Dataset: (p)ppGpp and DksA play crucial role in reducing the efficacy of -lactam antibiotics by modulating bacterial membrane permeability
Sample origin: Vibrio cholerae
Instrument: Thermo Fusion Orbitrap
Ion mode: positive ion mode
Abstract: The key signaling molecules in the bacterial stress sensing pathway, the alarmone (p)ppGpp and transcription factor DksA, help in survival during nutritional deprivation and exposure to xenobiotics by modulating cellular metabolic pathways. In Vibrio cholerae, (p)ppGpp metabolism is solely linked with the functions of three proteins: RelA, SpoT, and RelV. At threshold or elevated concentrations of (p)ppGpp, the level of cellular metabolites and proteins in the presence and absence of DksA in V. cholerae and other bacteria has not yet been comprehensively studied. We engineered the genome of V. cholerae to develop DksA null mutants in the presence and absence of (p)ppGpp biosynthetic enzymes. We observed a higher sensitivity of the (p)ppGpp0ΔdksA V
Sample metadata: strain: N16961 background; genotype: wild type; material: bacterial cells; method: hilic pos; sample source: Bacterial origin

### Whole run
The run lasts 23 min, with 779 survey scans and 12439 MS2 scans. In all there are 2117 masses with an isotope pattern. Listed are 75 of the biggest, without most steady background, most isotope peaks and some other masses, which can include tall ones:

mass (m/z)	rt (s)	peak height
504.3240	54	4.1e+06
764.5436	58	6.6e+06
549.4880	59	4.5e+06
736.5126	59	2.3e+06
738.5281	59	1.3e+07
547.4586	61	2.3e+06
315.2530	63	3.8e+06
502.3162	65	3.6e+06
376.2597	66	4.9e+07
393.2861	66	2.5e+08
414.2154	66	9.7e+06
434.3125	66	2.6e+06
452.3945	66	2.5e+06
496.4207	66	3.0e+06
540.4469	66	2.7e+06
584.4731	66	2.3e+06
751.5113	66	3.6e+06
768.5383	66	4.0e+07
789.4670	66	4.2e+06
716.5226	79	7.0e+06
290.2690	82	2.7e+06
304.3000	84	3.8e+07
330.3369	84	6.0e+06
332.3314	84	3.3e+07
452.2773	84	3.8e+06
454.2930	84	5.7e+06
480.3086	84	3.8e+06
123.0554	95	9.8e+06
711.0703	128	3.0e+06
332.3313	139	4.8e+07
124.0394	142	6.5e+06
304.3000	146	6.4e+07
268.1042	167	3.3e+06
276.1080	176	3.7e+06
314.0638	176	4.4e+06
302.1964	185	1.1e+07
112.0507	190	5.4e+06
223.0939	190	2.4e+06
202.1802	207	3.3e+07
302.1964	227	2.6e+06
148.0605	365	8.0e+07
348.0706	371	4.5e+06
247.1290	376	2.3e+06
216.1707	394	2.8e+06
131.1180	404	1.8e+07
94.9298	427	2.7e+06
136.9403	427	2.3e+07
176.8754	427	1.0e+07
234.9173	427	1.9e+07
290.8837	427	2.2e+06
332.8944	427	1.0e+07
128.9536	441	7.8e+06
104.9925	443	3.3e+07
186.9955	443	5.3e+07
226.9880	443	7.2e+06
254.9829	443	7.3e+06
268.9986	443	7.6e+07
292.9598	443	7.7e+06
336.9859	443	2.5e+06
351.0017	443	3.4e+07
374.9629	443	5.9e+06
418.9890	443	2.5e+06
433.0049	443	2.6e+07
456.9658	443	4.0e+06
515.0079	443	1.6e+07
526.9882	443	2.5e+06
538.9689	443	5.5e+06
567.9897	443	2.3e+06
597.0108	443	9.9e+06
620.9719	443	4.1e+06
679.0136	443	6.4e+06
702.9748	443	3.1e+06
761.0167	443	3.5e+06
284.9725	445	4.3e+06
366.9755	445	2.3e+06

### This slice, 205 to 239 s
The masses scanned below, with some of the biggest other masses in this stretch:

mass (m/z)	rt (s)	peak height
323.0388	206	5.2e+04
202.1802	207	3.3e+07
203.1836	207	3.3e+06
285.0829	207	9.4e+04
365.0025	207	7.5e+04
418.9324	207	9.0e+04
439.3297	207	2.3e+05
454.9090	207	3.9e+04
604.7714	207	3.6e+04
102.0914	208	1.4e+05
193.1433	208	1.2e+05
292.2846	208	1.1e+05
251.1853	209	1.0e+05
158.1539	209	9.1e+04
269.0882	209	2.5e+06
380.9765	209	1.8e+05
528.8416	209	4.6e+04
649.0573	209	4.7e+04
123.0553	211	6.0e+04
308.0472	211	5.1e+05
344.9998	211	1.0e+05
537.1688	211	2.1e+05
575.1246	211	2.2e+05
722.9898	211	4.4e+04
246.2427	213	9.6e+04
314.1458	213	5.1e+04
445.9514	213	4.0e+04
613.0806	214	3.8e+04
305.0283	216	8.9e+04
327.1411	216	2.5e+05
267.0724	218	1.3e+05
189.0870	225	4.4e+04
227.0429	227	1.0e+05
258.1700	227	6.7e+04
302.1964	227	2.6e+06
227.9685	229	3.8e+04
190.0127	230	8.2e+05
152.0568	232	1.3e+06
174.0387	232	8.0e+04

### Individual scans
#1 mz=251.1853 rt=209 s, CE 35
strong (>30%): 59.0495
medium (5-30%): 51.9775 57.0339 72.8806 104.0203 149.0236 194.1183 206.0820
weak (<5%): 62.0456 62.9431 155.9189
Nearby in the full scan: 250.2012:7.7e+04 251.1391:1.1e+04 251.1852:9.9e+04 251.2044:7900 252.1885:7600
Tentatively Tetrapropylene glycol, CC(O)COC(C)COC(C)COC(C)CO (C12H26O5, [M+H]+).
Chance of each structure for C12H26O5 [M+H]+:
Tetrapropylene glycol, CC(O)COC(C)COC(C)COC(C)CO (65%)
CC(O)COC(C)COCC(C)OCC(C)O (3%)
other (32%)
Annotated peaks:
57.0339 C3H5O+
59.0495 C3H7O+

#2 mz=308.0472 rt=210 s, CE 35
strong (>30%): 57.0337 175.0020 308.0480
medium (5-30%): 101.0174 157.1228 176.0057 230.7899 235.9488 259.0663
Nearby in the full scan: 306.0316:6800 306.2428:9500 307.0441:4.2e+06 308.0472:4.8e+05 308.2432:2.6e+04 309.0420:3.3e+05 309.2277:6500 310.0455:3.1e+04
Ion formula probably C10H12KN4O5+. What was isolated is the M+1 isotope of that ion.

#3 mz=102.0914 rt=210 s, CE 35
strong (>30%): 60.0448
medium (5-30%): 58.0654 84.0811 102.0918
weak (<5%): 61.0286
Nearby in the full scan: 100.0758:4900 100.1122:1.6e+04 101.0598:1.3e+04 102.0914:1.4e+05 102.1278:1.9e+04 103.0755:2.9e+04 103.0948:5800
Composition C5H12NO+; not identified further.
Annotated peaks:
58.0654 C3H8N+ loss of C2H4O
60.0448 C2H6NO+ loss of C3H6
84.0811 C5H10N+ loss of H2O
102.0918 precursor

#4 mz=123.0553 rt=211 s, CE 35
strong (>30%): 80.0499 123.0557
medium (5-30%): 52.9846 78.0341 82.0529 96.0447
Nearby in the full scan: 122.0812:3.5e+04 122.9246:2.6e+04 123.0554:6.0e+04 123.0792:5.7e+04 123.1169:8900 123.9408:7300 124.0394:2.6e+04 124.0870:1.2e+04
Tentatively Nicotinamide, NC(=O)c1cccnc1 or a related isomer (C6H6N2O, [M+H]+). The spectrum may be mixed.
Chance of each structure for C6H6N2O [M+H]+:
Nicotinamide, NC(=O)c1cccnc1 (49%)
Isonicotinamide, NC(=O)c1ccncc1 (19%)
other (32%)
Annotated peaks:
78.0341 C5H4N+ loss of CH3NO
80.0499 C5H6N+ loss of HNCO
96.0447 C5H6NO+ loss of HCN
123.0557 precursor

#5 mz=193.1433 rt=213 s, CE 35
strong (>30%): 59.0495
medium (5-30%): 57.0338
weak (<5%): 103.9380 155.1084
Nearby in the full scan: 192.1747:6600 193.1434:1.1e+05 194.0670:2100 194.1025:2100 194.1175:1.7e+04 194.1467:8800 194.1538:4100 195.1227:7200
Ion formula probably C9H21O4+.
Chance of each structure for C9H20O4 [M+H]+:
2-[2-(2-hydroxypropoxy)propoxy]propan-1-ol, CC(O)COC(C)COC(C)CO (26%)
CC(CO)OCCCOCCCO (in silico) (3%)
other (71%)
Annotated peaks:
57.0338 C3H5O+
59.0495 C3H7O+

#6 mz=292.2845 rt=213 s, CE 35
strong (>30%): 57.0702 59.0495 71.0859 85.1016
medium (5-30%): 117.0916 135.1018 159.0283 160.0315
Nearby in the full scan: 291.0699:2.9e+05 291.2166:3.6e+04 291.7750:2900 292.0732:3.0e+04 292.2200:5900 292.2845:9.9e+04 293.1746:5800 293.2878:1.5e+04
Ion C16H38NO3+, likely [M+NH4]+ of C16H34O3; structure open.
Annotated peaks:
57.0702 C4H9+
59.0495 C3H7O+
71.0859 C5H11+
85.1016 C6H13+
117.0916 C6H13O2+
135.1018 C6H15O3+

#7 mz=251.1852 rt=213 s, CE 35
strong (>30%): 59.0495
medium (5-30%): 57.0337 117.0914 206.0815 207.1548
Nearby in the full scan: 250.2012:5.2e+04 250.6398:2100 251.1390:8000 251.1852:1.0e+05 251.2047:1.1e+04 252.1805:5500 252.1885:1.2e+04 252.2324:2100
Likely Tetrapropylene glycol, CC(O)COC(C)COC(C)COC(C)CO (C12H26O5, [M+H]+).
Chance of each structure for C12H26O5 [M+H]+:
Tetrapropylene glycol, CC(O)COC(C)COC(C)COC(C)CO (71%)
CC(O)COC(C)COCC(C)OCC(C)O (3%)
other (26%)
Annotated peaks:
57.0337 C3H5O+
59.0495 C3H7O+
117.0914 C6H13O2+

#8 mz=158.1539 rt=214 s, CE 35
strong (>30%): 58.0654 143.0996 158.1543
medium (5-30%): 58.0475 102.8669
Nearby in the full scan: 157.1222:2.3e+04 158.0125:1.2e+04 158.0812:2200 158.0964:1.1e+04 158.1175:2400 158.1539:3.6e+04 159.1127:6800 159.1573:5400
Composition C9H20NO+; not identified further.

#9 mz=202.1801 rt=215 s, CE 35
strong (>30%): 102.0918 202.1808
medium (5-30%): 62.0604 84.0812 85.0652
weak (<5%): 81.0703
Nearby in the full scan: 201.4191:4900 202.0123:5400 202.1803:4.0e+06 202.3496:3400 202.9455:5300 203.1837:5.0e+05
Level 2: 4-Hydroxy-1-(2-hydroxyethyl)-2,2,6,6-tetramethylpiperidine | C11H23NO2 | [M+H]+ | CC1(C)CC(O)CC(C)(C)N1CCO.
Annotated peaks:
62.0604 C2H8NO+
81.0703 C6H9+
84.0812 C5H10N+ tetrahydropyridinium (piperidine type)
85.0652 C5H9O+
102.0918 C5H12NO+
202.1808 precursor

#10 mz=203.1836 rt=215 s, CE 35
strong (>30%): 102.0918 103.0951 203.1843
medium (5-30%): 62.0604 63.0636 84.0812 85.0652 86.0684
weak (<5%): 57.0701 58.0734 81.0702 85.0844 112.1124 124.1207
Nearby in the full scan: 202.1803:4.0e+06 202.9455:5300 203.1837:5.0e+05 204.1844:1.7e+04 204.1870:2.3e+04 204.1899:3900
Composition C11H24NO2+; not identified further. What was isolated is the M+1 isotope of that ion.

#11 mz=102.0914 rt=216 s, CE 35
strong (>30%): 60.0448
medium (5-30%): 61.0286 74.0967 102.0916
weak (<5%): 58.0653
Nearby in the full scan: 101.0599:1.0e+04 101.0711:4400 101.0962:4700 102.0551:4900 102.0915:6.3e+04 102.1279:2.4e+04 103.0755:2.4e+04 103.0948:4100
Composition C5H12NO+; not identified further. Possibly formed in the source.
Annotated peaks:
58.0653 C3H8N+ loss of C2H4O
60.0448 C2H6NO+ loss of C3H6
74.0967 C4H12N+ loss of CO
102.0916 precursor

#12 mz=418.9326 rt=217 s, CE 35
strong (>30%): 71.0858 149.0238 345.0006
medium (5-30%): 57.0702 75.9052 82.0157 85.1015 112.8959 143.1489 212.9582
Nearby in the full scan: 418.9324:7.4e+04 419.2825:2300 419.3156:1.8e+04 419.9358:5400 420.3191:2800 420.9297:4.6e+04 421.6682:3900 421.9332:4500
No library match. No confident formula. Small ions: 85.1015 C6H13+, 71.0858 C5H11+, 57.0702 C4H9+.

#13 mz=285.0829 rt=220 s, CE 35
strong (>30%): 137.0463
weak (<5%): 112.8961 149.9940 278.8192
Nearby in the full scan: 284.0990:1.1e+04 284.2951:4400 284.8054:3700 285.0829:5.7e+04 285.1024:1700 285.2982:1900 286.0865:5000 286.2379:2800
Composition C10H13N4O6+; not identified further.
Annotated peaks:
137.0463 C5H5N4O+

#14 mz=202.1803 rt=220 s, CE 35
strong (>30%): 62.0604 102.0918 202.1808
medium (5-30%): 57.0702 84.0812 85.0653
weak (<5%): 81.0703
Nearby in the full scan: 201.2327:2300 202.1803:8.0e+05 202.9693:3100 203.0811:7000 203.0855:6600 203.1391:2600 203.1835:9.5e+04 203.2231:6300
C11H23NO2, seen as [M+H]+. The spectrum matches 4-Hydroxy-1-(2-hydroxyethyl)-2,2,6,6-tetramethylpiperidine, CC1(C)CC(O)CC(C)(C)N1CCO (MSI level 2).
Annotated peaks:
57.0702 C4H9+
62.0604 C2H8NO+
81.0703 C6H9+
84.0812 C5H10N+ tetrahydropyridinium (piperidine type)
85.0653 C5H9O+
102.0918 C5H12NO+
202.1808 precursor

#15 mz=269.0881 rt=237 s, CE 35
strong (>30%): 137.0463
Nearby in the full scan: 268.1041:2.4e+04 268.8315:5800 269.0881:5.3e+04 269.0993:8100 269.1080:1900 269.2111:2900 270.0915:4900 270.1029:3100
Composition C10H13N4O5+; not identified further.
Chance of each structure for C10H12N4O5 [M+H]+:
Inosine, O=c1nc[nH]c2c1ncn2C1OC(CO)C(O)C1O (15%)
Allopurinol riboside, OCC1OC(n2ncc3c(O)ncnc32)C(O)C1O (6%)
other (79%)
Annotated peaks:
137.0463 C5H5N4O+

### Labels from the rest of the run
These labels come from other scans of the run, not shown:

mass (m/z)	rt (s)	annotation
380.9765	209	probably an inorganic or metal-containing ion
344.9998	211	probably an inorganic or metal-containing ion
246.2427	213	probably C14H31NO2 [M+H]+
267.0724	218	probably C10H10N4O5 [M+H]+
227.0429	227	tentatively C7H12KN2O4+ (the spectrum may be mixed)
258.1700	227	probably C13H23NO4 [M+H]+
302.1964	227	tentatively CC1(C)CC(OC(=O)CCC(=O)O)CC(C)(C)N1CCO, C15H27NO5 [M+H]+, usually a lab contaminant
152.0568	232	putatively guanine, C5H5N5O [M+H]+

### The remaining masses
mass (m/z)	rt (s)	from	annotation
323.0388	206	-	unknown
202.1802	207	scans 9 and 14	putatively 4-Hydroxy-1-(2-hydroxyethyl)-2,2,6,6-tetramethylpiperidine, C11H23NO2 [M+H]+, usually a lab contaminant
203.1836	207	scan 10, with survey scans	probably an isotope peak of 202.1802
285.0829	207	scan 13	C10H13N4O6+
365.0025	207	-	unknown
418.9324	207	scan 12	unknown
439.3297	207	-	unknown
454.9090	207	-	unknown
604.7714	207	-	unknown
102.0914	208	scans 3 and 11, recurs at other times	C5H12NO+ (perhaps background, or a peak's tail)
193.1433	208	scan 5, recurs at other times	tentatively C9H21O4+ (perhaps background, or a peak's tail)
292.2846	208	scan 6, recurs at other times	probably C16H34O3 [M+NH4]+ (perhaps background, or a peak's tail)
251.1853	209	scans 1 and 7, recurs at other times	likely Tetrapropylene glycol, C12H26O5 [M+H]+, usually a lab contaminant (perhaps background, or a peak's tail)
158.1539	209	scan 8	probably C9H20NO+
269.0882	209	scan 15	C10H13N4O5+, which with 537.1688 and 575.1246 fits [M+H]+ of C10H12N4O5
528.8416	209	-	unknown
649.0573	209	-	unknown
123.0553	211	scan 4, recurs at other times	tentatively Nicotinamide or an isomer, C6H6N2O [M+H]+ (the spectrum may be mixed) (perhaps background, or a peak's tail)
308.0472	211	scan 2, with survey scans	probably an isotope peak of 307.0441
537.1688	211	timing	probably [2M+H]+ of the molecule that gives 269.0882 (C10H12N4O5)
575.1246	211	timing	probably [2M+K]+ of the molecule that gives 269.0882 (C10H12N4O5)
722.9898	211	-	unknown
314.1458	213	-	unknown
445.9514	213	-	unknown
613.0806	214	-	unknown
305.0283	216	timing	probably [M+K]+ of the molecule that gives 267.0724 (C10H10N4O5)
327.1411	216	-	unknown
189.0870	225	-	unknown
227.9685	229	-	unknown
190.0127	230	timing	probably [M+K]+ of the molecule that gives 152.0568 (putatively guanine)
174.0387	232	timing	probably [M+Na]+ of the molecule that gives 152.0568 (putatively guanine)

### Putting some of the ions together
- At 209 s, 3 masses probably come from one molecule, C10H12N4O5: 269.0882 [M+H]+, 537.1688 [2M+H]+ and 575.1246 [2M+K]+.
- At 218 s, 2 masses probably come from one molecule, C10H10N4O5: 267.0724 [M+H]+ and 305.0283 [M+K]+.
- At 232 s, 3 masses probably come from one molecule, putatively guanine (C5H5N5O): 152.0568 [M+H]+, 174.0387 [M+Na]+ and 190.0127 [M+K]+.